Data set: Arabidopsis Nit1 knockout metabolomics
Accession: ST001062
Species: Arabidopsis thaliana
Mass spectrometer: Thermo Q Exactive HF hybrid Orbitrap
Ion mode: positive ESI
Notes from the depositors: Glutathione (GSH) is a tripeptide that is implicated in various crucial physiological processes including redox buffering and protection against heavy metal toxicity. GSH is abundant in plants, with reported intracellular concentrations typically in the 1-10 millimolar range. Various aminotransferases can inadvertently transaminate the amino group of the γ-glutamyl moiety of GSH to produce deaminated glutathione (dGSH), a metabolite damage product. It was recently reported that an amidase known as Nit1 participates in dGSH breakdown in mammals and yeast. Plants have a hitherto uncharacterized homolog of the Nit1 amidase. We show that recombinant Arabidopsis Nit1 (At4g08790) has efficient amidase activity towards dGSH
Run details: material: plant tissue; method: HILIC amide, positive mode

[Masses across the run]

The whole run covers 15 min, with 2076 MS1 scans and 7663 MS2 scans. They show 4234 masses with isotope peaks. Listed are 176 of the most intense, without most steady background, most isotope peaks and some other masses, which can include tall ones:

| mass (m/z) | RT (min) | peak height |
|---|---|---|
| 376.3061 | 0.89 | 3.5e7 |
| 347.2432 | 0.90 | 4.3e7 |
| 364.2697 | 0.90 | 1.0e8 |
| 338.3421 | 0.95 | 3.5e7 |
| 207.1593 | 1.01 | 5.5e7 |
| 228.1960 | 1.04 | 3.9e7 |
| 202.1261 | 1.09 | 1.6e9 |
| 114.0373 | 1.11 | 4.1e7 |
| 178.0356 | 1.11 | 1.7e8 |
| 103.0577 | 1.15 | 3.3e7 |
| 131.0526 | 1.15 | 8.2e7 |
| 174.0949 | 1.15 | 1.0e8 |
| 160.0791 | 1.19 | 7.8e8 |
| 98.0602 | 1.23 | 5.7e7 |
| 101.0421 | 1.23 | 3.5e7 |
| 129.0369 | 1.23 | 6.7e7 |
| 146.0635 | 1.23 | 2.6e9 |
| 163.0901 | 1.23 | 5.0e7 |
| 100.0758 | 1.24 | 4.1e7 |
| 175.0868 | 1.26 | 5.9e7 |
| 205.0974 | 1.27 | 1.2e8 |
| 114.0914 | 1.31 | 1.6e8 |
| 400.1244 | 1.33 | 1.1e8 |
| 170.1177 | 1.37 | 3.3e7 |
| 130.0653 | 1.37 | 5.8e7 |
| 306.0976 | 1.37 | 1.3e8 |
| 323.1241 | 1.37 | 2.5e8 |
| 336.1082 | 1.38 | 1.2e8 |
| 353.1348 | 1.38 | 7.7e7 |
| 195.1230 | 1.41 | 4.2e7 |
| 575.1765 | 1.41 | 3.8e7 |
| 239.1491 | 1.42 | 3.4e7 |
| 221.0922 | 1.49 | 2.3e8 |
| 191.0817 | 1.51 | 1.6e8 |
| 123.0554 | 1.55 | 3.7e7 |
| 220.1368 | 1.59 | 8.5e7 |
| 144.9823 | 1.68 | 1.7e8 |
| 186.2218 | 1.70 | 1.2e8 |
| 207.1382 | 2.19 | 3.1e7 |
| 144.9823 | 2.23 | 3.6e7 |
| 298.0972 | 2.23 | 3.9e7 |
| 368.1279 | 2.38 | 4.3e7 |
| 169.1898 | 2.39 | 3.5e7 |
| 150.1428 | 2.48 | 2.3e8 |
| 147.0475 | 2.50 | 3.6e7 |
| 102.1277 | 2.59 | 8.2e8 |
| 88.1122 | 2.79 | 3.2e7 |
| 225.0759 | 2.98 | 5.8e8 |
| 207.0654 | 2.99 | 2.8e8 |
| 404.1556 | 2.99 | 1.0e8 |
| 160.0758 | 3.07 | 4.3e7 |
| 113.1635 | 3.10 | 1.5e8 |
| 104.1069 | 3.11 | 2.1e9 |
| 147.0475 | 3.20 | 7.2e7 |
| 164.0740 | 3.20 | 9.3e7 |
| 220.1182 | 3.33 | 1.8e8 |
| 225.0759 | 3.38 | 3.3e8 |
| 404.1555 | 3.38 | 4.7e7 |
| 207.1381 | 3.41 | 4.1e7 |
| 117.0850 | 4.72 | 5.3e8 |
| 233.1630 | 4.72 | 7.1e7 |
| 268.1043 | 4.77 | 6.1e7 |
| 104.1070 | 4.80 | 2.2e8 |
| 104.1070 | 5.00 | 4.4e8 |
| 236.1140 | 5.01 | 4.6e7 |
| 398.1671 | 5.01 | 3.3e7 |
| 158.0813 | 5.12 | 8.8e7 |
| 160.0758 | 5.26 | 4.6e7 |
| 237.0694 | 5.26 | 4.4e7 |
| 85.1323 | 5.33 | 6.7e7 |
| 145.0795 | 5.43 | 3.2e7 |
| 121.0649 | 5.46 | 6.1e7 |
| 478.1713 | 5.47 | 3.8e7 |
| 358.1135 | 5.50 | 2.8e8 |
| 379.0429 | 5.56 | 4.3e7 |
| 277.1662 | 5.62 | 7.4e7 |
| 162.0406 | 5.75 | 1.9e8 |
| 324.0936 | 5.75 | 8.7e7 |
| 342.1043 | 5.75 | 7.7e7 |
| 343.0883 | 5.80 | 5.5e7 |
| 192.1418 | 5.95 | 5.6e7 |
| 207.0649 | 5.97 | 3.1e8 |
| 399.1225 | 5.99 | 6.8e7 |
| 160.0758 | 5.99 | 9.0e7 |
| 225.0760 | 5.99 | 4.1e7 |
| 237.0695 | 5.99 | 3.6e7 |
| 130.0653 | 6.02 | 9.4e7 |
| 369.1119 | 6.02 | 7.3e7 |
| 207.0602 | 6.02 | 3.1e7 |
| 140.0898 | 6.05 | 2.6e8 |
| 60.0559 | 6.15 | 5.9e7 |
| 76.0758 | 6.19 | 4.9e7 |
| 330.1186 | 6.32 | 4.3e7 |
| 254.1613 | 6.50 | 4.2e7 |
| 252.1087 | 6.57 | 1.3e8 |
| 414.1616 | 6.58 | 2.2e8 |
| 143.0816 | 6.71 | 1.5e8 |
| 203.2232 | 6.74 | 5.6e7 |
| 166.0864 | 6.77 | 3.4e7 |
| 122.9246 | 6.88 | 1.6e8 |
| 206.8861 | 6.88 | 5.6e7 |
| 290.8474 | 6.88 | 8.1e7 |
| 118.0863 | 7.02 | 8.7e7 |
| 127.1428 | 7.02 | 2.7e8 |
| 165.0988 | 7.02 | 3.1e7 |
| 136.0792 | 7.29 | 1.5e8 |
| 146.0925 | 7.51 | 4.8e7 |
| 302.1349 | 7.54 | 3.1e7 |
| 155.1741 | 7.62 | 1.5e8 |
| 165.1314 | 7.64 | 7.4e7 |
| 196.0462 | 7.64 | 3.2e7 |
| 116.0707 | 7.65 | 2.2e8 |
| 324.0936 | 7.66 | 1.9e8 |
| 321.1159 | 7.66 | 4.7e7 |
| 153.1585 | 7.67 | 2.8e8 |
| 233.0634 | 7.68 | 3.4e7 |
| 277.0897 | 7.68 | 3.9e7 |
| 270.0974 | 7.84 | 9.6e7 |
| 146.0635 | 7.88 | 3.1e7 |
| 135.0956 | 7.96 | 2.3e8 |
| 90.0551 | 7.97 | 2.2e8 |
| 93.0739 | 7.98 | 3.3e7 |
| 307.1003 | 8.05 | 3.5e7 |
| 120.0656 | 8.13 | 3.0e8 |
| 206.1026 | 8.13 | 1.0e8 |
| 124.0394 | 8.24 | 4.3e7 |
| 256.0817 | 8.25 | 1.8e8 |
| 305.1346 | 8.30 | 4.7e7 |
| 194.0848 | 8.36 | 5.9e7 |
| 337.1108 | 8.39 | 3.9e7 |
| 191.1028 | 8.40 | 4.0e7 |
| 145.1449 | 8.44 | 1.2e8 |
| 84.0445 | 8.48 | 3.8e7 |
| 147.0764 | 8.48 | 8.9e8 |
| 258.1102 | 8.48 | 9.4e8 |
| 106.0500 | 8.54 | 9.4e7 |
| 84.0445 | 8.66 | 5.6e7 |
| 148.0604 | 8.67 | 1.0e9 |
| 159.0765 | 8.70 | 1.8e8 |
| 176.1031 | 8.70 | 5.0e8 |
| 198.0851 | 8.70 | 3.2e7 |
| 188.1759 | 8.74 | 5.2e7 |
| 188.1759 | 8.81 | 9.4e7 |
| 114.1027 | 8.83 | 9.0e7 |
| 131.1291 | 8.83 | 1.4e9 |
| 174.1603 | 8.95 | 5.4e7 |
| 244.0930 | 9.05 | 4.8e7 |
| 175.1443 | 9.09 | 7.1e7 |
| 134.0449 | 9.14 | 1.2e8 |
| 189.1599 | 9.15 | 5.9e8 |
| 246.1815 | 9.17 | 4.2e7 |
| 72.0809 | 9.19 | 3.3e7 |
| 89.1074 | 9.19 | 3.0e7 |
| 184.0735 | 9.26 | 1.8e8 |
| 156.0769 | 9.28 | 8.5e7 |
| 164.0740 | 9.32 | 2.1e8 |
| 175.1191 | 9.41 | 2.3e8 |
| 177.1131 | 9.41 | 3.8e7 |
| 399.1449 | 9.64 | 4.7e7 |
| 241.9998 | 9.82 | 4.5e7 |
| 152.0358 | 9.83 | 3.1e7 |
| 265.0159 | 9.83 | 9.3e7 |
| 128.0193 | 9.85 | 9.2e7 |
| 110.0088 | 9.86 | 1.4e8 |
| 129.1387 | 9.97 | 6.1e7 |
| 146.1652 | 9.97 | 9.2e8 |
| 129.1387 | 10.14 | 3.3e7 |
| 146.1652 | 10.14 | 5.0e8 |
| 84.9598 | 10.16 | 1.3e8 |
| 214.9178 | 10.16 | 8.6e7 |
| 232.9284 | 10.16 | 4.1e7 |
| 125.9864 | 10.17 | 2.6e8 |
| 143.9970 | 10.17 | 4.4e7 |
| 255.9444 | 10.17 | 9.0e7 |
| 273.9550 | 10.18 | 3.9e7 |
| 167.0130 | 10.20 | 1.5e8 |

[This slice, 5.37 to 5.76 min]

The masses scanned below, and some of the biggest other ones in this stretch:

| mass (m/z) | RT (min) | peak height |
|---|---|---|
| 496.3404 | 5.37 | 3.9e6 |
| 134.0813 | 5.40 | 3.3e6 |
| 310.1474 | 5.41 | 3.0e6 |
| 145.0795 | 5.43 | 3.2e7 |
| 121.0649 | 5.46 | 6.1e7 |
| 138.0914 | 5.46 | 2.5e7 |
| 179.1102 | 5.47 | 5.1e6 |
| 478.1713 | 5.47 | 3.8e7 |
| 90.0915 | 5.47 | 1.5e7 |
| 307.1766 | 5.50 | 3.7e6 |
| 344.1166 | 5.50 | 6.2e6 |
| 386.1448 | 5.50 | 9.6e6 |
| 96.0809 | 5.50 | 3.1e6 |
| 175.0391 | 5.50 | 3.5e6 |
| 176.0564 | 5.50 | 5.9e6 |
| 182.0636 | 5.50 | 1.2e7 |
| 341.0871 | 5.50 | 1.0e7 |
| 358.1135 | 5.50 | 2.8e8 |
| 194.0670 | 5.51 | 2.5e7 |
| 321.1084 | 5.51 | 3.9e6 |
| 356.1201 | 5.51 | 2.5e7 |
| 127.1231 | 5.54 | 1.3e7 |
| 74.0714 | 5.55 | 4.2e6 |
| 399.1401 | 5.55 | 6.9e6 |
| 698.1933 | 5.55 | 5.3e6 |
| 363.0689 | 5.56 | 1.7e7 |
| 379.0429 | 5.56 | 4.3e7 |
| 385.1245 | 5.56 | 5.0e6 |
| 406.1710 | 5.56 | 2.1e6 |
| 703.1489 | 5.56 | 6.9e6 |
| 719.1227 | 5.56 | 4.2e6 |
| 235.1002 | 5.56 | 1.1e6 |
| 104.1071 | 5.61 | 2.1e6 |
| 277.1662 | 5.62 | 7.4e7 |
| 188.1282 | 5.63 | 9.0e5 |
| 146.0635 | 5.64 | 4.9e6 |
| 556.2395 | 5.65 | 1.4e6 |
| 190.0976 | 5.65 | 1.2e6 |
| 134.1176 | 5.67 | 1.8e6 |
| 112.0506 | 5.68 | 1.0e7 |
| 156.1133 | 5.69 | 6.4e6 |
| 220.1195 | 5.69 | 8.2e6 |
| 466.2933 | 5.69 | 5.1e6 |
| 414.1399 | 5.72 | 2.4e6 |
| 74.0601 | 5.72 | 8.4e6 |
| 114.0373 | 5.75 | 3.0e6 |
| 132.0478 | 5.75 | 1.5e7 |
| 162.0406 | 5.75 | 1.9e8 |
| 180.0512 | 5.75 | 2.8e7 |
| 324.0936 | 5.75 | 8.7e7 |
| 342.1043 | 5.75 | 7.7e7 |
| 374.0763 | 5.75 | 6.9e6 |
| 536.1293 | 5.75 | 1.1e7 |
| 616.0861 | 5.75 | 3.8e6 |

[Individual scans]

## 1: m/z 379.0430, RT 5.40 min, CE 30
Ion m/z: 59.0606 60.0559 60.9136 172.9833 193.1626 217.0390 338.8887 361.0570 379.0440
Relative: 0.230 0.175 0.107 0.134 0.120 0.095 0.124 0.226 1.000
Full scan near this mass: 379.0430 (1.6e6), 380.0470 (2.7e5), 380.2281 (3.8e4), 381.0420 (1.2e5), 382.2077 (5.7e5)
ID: Composition C15H16KO9+; not identified further. Another ion of the same compound would help confirm this.

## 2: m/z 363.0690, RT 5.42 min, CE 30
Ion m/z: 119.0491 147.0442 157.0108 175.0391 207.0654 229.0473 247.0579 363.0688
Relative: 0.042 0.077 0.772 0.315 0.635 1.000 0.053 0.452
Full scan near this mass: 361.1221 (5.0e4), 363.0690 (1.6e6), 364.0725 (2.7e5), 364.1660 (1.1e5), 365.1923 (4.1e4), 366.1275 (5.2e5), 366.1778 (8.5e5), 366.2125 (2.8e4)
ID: Elutes with scan 1, and together they fit one molecule, C15H16O9, as [M+K]+ there and [M+Na]+ here. [M+Na]+ of C15H16O9, probably Sinapoyl malate, COc1cc(C=CC(=O)OC(CC(=O)O)C(=O)O)cc(OC)c1O. (p = 0.83).
Peak formulas, by exact mass: 363.0688 = C15H16NaO9+ precursor | 247.0579 = C11H12NaO5+ | 229.0473 = C11H10NaO4+ | 207.0654 = C11H11O4+ (piece *C(=O)C=Cc1cc(OC)c(O)c(OC)c1) | 175.0391 = C10H7O3+ | 157.0108 = C4H6NaO5+ | 147.0442 = C9H7O2+ coumaroyl acylium | 119.0491 = C8H7O+
Ranked candidates for C15H16O9 [M+Na]+: Sinapoyl malate, COc1cc(C=CC(=O)OC(CC(=O)O)C(=O)O)cc(OC)c1O: 0.83 | something else: 0.17

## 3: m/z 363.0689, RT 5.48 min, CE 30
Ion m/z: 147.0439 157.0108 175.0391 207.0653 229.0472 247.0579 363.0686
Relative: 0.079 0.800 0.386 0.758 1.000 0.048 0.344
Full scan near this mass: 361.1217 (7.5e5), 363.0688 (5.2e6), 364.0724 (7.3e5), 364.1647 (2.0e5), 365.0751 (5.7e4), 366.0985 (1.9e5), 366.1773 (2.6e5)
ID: Elutes with scan 1, and together they fit one molecule, C15H16O9, as [M+K]+ there and [M+Na]+ here. [M+Na]+ of C15H16O9, probably Sinapoyl malate, COc1cc(C=CC(=O)OC(CC(=O)O)C(=O)O)cc(OC)c1O. (p = 0.83).
Peak formulas, by exact mass: 363.0686 = C15H16NaO9+ precursor | 247.0579 = C11H12NaO5+ | 229.0472 = C11H10NaO4+ | 207.0653 = C11H11O4+ (piece *C(=O)C=Cc1cc(OC)c(O)c(OC)c1) | 175.0391 = C10H7O3+ | 157.0108 = C4H6NaO5+ | 147.0439 = C9H7O2+ coumaroyl acylium
Ranked candidates for C15H16O9 [M+Na]+: Sinapoyl malate, COc1cc(C=CC(=O)OC(CC(=O)O)C(=O)O)cc(OC)c1O: 0.83 | something else: 0.17

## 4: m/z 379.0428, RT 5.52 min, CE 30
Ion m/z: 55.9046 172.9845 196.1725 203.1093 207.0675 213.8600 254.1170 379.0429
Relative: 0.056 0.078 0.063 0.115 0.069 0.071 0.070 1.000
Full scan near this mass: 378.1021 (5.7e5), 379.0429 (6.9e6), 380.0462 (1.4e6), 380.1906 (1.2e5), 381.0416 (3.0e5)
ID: Elutes with scan 2, and together they fit one molecule, C15H16O9, as [M+Na]+ there and [M+K]+ here. So this ion is probably C15H16KO9+.

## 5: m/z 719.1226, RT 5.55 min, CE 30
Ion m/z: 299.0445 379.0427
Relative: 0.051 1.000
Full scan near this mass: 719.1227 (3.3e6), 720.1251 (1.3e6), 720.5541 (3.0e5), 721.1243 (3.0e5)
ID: Appears at about the same time as scan 2, and together they fit one molecule, C15H16O9, as [M+Na]+ there and [2M+K]+ here. So this ion is probably C30H32KO18+.
Peak formulas, by exact mass: 379.0427 = C15H16KO9+

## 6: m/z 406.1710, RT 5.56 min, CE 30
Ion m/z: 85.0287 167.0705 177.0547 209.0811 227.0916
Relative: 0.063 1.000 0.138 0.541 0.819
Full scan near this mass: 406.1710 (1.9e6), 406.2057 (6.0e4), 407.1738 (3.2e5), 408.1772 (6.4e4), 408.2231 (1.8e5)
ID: C17H28NO10+; most likely C17H24O10 as [M+NH4]+. No structure assigned. (p = 0.99).
Peak formulas, by exact mass: 227.0916 = C11H15O5+ | 209.0811 = C11H13O4+ | 177.0547 = C10H9O3+ | 167.0705 = C9H11O3+ | 85.0287 = C4H5O2+
Ranked candidates for C17H24O10 [M+NH4]+: COc1cc(CCC(=O)O)cc(OC)c1OC1OC(CO)C(O)C(O)C1O (in silico): 0.16 | COc1cc(CCC(=O)OC2OC(CO)C(O)C(O)C2O)cc(OC)c1O (in silico): 0.03 | something else: 0.81

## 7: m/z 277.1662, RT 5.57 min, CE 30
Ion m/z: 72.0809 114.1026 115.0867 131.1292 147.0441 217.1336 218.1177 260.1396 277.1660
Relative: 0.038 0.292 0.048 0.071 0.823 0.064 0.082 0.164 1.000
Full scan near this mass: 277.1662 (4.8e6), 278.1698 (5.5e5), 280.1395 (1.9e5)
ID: Formula C14H20N4O2, ion [M+H]+. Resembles Coumaroyl agmatine (NC(N)=NCCCCNC(=O)C=Cc1ccc(O)cc1) but not peak for peak; possibly an isomer.
Peak formulas, by exact mass: 277.1660 = C14H21N4O2+ precursor | 260.1396 = C14H18N3O2+ loss of NH3 | 218.1177 = C13H16NO2+ loss of CH5N3 | 217.1336 = C13H17N2O+ loss of CH4N2O | 147.0441 = C9H7O2+ | 131.1292 = C5H15N4+ | 115.0867 = C5H11N2O+ | 114.1026 = C5H12N3+ | 72.0809 = C4H10N+

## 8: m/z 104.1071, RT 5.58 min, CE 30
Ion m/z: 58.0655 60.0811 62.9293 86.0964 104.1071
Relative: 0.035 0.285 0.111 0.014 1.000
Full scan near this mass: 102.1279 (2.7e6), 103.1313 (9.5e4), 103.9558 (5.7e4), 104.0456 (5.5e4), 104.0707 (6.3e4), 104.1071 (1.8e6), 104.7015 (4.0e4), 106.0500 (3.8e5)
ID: [M]+ of C5H14NO, probably Choline, C[N+](C)(C)CCO. (p = 0.90).
Peak formulas, by exact mass: 104.1071 = C5H14NO+ precursor | 86.0964 = C5H12N+ loss of H2O | 60.0811 = C3H10N+ protonated trimethylamine | 58.0655 = C3H8N+ dimethyliminium
Ranked candidates for C5H14NO [M]+: Choline, C[N+](C)(C)CCO: 0.90 | something else: 0.10

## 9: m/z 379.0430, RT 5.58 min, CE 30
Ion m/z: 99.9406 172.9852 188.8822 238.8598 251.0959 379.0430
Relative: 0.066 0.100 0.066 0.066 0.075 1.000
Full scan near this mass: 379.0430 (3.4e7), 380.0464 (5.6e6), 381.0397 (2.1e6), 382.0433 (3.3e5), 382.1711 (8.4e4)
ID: Elutes with scan 2, and the two masses fit one molecule, C15H16O9, as [M+Na]+ there and [M+K]+ here. The ion is then C15H16KO9+.

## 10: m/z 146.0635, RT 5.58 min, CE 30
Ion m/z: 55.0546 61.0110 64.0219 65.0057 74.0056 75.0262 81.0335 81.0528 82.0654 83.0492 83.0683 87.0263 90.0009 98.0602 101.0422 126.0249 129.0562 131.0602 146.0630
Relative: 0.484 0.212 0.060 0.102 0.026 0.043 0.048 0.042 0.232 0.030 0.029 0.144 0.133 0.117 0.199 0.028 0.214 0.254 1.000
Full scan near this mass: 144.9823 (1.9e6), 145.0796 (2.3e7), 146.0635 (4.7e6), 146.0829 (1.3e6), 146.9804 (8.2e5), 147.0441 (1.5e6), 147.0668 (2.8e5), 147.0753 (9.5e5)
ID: Composition C6H12NOS+; not identified further. (p = 0.98).
Peak formulas, by exact mass: 146.0630 = C6H12NOS+ precursor | 101.0422 = C5H9S+ loss of CH3NO | 98.0602 = C5H8NO+ loss of CH4S | 90.0009 = C2H4NOS+ loss of C4H8 | 87.0263 = C4H7S+ loss of C2H5NO | 83.0492 = C5H7O+ loss of CH5NS | 82.0654 = C5H8N+ loss of CH4OS | 81.0335 = C5H5O+ | 75.0262 = C3H7S+ loss of C3H5NO | 74.0056 = C2H4NS+ loss of C4H8O | 65.0057 = CH5OS+ loss of C5H7N | 64.0219 = CH6NS+ loss of C5H6O | 61.0110 = C2H5S+ loss of C4H7NO | 55.0546 = C4H7+ loss of C2H5NOS
Ranked candidates for C6H11NOS [M+H]+: 5-methylsulfinylpentyl nitrile, C[S+]([O-])CCCCC#N: 0.32 | 5,5-dimethyl-3-methylsulfanyl-4H-1,2-oxazole, CSC1=NOC(C)(C)C1: 0.08 | something else: 0.60

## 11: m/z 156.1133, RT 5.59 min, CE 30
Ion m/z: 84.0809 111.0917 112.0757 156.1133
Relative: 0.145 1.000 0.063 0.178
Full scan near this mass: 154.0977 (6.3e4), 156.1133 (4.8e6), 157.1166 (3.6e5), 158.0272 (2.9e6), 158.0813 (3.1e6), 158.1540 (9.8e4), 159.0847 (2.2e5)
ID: C7H14N3O+; most likely C7H13N3O as [M+H]+. No structure assigned. (p = 0.71).
Peak formulas, by exact mass: 156.1133 = C7H14N3O+ precursor | 112.0757 = C6H10NO+ loss of CH4N2 | 111.0917 = C6H11N2+ loss of CH3NO | 84.0809 = C5H10N+ loss of C2H4N2O

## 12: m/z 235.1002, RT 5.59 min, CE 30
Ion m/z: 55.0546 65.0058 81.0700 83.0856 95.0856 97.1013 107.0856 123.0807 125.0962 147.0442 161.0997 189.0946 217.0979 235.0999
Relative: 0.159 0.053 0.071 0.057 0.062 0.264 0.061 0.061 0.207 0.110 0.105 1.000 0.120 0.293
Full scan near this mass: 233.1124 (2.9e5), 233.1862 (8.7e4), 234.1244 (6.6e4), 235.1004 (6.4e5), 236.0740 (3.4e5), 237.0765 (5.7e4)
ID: C10H19O4S+; most likely C10H18O4S as [M+H]+. No structure assigned. (p = 0.98).
Peak formulas, by exact mass: 235.0999 = C10H19O4S+ precursor | 189.0946 = C9H17O2S+ loss of CH2O2 | 161.0997 = C8H17OS+ loss of C2H2O3 | 125.0962 = C8H13O+ | 123.0807 = C8H11O+ | 107.0856 = C8H11+ | 97.1013 = C7H13+ | 95.0856 = C7H11+ | 83.0856 = C6H11+ | 81.0700 = C6H9+ | 65.0058 = CH5OS+ | 55.0546 = C4H7+

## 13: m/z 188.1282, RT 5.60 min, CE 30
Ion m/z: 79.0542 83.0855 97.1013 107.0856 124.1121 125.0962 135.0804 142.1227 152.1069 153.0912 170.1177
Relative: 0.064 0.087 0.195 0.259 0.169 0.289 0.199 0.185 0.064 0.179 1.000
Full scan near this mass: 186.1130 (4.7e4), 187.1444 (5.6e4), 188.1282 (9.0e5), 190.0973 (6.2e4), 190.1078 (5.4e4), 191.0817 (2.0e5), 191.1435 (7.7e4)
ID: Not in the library, but it fragments like Azelaic acid (O=C(O)CCCCCCCC(=O)O) offset by -0.9840 = +HN -O. 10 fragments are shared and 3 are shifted. Ion C9H18NO3+, neutral C9H17NO3. Treat the relationship as a lead only.
Peak formulas, by exact mass: 170.1177 = C9H16NO2+ loss of H2O | 153.0912 = C9H13O2+ loss of H2O + NH3 | 152.1069 = C9H14NO+ loss of 2 H2O | 142.1227 = C8H16NO+ loss of CH2O2 | 135.0804 = C9H11O+ loss of 2 H2O + NH3 | 125.0962 = C8H13O+ loss of CH5NO2 | 124.1121 = C8H14N+ loss of CH2O2 + H2O | 107.0856 = C8H11+ | 97.1013 = C7H13+ loss of C2H5NO3 | 83.0855 = C6H11+ | 79.0542 = C6H7+

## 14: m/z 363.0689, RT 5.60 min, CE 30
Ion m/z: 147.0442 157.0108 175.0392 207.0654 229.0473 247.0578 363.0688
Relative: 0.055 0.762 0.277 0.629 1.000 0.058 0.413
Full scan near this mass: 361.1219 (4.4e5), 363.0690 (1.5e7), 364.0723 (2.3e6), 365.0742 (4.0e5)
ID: Appears at about the same time as scan 1, and the two masses fit one molecule, C15H16O9, as [M+K]+ there and [M+Na]+ here. [M+Na]+ of C15H16O9, probably Sinapoyl malate, COc1cc(C=CC(=O)OC(CC(=O)O)C(=O)O)cc(OC)c1O. (p = 0.83). Likely class: Cinnamic acids and derivatives.
Peak formulas, by exact mass: 363.0688 = C15H16NaO9+ precursor | 247.0578 = C11H12NaO5+ | 229.0473 = C11H10NaO4+ | 207.0654 = C11H11O4+ (piece *C(=O)C=Cc1cc(OC)c(O)c(OC)c1) | 175.0392 = C10H7O3+ | 157.0108 = C4H6NaO5+ | 147.0442 = C9H7O2+ coumaroyl acylium
Ranked candidates for C15H16O9 [M+Na]+: Sinapoyl malate, COc1cc(C=CC(=O)OC(CC(=O)O)C(=O)O)cc(OC)c1O: 0.83 | something else: 0.17

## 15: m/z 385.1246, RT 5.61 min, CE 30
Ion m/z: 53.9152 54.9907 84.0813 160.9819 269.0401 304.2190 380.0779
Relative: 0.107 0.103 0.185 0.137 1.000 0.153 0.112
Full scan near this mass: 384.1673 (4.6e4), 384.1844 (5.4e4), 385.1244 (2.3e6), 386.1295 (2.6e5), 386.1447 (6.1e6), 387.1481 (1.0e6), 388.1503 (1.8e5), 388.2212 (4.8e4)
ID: Ranked ion formulas (unconfirmed): C16H21N2O9+ 0.33. Low-mass fragments fit 84.0813 C5H10N+.

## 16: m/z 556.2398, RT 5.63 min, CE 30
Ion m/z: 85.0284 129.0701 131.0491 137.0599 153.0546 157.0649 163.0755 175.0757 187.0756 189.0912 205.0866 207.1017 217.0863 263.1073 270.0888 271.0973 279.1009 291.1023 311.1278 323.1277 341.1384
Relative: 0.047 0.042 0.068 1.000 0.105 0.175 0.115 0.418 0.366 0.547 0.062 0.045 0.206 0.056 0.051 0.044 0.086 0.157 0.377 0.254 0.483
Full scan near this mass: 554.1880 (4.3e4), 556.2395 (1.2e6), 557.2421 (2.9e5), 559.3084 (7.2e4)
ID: Level 2: C26H34O12 | [M+NH4]+ | COc1cc(C(O)C2COC(c3ccc(OC4OC(CO)C(O)C(O)C4O)c(OC)c3)C2CO)ccc1O Stereochemistry is not determined.
Peak formulas, by exact mass: 291.1023 = C19H15O3+ | 279.1009 = C18H15O3+ | 271.0973 = C16H15O4+ | 217.0863 = C13H13O3+ | 207.1017 = C12H15O3+ | 205.0866 = C12H13O3+ | 189.0912 = C12H13O2+ | 187.0756 = C12H11O2+ | 175.0757 = C11H11O2+ | 163.0755 = C10H11O2+ | 157.0649 = C11H9O+ | 153.0546 = C8H9O3+ | 137.0599 = C8H9O2+

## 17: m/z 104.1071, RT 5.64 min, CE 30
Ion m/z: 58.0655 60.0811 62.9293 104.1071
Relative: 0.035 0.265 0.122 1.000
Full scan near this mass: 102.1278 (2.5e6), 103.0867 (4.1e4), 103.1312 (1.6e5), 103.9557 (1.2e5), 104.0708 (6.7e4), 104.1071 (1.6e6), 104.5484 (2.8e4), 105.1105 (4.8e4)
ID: [M]+ of C5H14NO; probably Choline, C[N+](C)(C)CCO or a near isomer. (p = 0.83).
Peak formulas, by exact mass: 104.1071 = C5H14NO+ precursor | 60.0811 = C3H10N+ loss of C2H4O | 58.0655 = C3H8N+ loss of C2H6O
Ranked candidates for C5H14NO [M]+: Choline, C[N+](C)(C)CCO: 0.46 | something else: 0.54

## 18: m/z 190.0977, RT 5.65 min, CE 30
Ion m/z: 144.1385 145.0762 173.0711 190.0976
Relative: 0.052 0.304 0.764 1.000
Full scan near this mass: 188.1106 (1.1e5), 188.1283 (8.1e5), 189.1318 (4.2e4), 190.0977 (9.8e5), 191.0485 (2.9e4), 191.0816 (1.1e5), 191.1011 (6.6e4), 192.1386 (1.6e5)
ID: C10H12N3O+; most likely C10H11N3O as [M+H]+. No structure assigned. (p = 0.95).
Peak formulas, by exact mass: 190.0976 = C10H12N3O+ precursor | 173.0711 = C10H9N2O+ loss of NH3 | 145.0762 = C9H9N2+ loss of CH3NO

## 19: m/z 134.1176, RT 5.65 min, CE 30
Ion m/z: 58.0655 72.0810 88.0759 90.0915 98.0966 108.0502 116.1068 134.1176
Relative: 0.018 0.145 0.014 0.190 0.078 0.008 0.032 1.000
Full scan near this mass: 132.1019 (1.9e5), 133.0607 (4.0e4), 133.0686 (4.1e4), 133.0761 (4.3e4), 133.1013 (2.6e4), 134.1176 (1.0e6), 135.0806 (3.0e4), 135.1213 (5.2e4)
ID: Composition C6H16NO2+; not identified further. (p = 1.00).
Peak formulas, by exact mass: 134.1176 = C6H16NO2+ precursor | 116.1068 = C6H14NO+ loss of H2O | 98.0966 = C6H12N+ loss of 2 H2O | 90.0915 = C4H12NO+ loss of C2H4O | 88.0759 = C4H10NO+ loss of C2H6O | 72.0810 = C4H10N+ loss of C2H6O2 | 58.0655 = C3H8N+ loss of C3H8O2
Ranked candidates: bis(2-hydroxyethyl)-dimethylazanium, C[N+](C)(CCO)CCO as [M]+: 0.46 | Ethyl diethanolamine, CCN(CCO)CCO as [M+H]+: 0.03 | something else: 0.51

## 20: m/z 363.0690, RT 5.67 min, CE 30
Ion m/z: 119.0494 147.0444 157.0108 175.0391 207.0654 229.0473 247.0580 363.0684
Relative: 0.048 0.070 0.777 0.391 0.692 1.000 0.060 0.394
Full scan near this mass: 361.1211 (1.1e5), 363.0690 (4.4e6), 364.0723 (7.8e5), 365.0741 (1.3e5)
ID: This mass peaks at the same time as that of scan 1, and together they fit one molecule, C15H16O9, as [M+K]+ there and [M+Na]+ here. [M+Na]+ of C15H16O9, probably Sinapoyl malate, COc1cc(C=CC(=O)OC(CC(=O)O)C(=O)O)cc(OC)c1O. (p = 0.83).
Peak formulas, by exact mass: 363.0684 = C15H16NaO9+ precursor | 247.0580 = C11H12NaO5+ | 229.0473 = C11H10NaO4+ | 207.0654 = C11H11O4+ (piece *C(=O)C=Cc1cc(OC)c(O)c(OC)c1) | 175.0391 = C10H7O3+ | 157.0108 = C4H6NaO5+ | 147.0444 = C9H7O2+ coumaroyl acylium | 119.0494 = C8H7O+
Ranked candidates for C15H16O9 [M+Na]+: Sinapoyl malate, COc1cc(C=CC(=O)OC(CC(=O)O)C(=O)O)cc(OC)c1O: 0.83 | something else: 0.17

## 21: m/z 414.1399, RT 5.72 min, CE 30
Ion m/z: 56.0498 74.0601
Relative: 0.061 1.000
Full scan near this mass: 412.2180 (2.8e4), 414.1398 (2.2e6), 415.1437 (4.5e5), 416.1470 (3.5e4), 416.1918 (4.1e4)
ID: Ion formula probably C18H24NO10+. (p = 0.69).
Peak formulas, by exact mass: 74.0601 = C3H8NO+ | 56.0498 = C3H6N+

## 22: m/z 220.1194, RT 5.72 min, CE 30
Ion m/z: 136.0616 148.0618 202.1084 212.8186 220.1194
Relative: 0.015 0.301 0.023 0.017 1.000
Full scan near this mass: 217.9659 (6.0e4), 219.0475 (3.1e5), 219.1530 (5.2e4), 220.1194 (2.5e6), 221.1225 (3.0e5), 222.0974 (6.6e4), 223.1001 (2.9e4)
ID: [M+H]+ of C10H13N5O, probably Zeatin, CC(=CCNc1nc[nH]c2ncnc1-2)CO. (p = 0.86).
Peak formulas, by exact mass: 220.1194 = C10H14N5O+ precursor | 202.1084 = C10H12N5+ loss of H2O | 148.0618 = C6H6N5+ (piece *CNc1nc[nH]c2ncnc1-2) | 136.0616 = C5H6N5+ protonated adenine
Ranked candidates for C10H13N5O [M+H]+: Zeatin, CC(=CCNc1nc[nH]c2ncnc1-2)CO: 0.86 | 3-ethyl-1-(7H-purin-6-yl)azetidin-3-ol, CCC1(O)CN(c2ncnc3nc[nH]c23)C1: 0.05 | something else: 0.09

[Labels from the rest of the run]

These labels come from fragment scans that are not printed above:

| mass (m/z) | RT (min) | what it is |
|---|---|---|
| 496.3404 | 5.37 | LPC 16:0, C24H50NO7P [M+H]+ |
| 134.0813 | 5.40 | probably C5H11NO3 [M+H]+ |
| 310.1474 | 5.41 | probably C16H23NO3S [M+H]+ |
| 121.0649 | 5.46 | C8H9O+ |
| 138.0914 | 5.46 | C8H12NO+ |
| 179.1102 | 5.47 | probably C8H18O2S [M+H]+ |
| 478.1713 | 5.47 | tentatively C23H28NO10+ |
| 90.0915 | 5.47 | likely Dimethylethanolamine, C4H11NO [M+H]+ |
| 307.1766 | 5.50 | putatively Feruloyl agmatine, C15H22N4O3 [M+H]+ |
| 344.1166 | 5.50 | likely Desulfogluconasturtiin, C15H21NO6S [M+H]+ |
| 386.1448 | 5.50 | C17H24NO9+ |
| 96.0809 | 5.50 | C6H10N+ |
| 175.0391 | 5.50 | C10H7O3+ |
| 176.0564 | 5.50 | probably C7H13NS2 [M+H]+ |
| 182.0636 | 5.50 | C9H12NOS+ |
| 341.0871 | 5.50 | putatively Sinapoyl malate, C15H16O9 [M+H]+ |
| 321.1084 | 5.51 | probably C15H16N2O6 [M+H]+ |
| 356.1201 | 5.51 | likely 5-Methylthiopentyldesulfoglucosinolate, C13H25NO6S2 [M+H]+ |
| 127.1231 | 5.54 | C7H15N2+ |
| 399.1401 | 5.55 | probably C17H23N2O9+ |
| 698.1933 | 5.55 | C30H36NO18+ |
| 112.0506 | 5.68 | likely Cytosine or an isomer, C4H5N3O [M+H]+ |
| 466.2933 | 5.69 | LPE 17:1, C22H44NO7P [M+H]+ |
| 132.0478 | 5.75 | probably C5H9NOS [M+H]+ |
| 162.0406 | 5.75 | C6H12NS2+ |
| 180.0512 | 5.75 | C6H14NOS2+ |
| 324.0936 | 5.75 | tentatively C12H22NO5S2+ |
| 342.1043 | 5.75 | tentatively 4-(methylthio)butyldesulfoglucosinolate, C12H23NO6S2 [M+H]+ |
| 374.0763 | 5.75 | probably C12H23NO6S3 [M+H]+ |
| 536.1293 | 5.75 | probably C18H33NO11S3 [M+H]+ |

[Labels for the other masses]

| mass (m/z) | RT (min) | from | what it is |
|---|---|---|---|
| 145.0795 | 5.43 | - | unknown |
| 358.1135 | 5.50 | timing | probably [M+NH4]+ of the molecule that gives 341.0871 (putatively Sinapoyl malate) |
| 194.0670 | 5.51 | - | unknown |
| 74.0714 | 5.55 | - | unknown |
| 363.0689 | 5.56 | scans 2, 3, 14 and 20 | likely Sinapoyl malate, C15H16O9 [M+Na]+ |
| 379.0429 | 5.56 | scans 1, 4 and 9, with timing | probably [M+K]+ of the molecule that gives 363.0689 (likely Sinapoyl malate) |
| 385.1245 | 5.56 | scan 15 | unknown |
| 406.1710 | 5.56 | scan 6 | probably C17H24O10 [M+NH4]+ |
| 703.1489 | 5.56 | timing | probably [2M+Na]+ of the molecule that gives 363.0689 (likely Sinapoyl malate) |
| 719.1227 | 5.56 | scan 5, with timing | probably [2M+K]+ of the molecule that gives 363.0689 (likely Sinapoyl malate) |
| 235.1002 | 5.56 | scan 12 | probably C10H18O4S [M+H]+ |
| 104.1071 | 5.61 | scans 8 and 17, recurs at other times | likely Choline, C5H14NO [M]+ (perhaps background, or a peak's tail) |
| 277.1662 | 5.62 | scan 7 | tentatively Coumaroyl agmatine or an isomer, C14H20N4O2 [M+H]+ |
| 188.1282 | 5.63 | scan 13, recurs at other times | C9H18NO3+ (perhaps background, or a peak's tail) |
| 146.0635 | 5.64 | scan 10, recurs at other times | C6H12NOS+ (perhaps background, or a peak's tail) |
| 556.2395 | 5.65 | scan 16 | putatively COc1cc(C(O)C2COC(c3ccc(OC4OC(CO)C(O)C(O)C4O)c(OC)c3)C2CO)ccc1O or an isomer, C26H34O12 [M+NH4]+ |
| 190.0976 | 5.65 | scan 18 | probably C10H11N3O [M+H]+ |
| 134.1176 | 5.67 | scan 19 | C6H16NO2+ |
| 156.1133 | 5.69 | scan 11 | probably C7H13N3O [M+H]+ |
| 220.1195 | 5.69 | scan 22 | likely Zeatin, C10H13N5O [M+H]+ |
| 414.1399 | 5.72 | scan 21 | tentatively C18H24NO10+ |
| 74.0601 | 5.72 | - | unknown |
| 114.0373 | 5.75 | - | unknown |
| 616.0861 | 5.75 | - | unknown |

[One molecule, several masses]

- At 5.50 min, 2 masses probably come from one molecule, putatively Sinapoyl malate (C15H16O9): 341.0871 [M+H]+ and 358.1135 [M+NH4]+.
- At 5.56 min, 4 masses probably come from one molecule, likely Sinapoyl malate (C15H16O9): 363.0689 [M+Na]+, 379.0429 [M+K]+, 703.1489 [2M+Na]+ and 719.1227 [2M+K]+.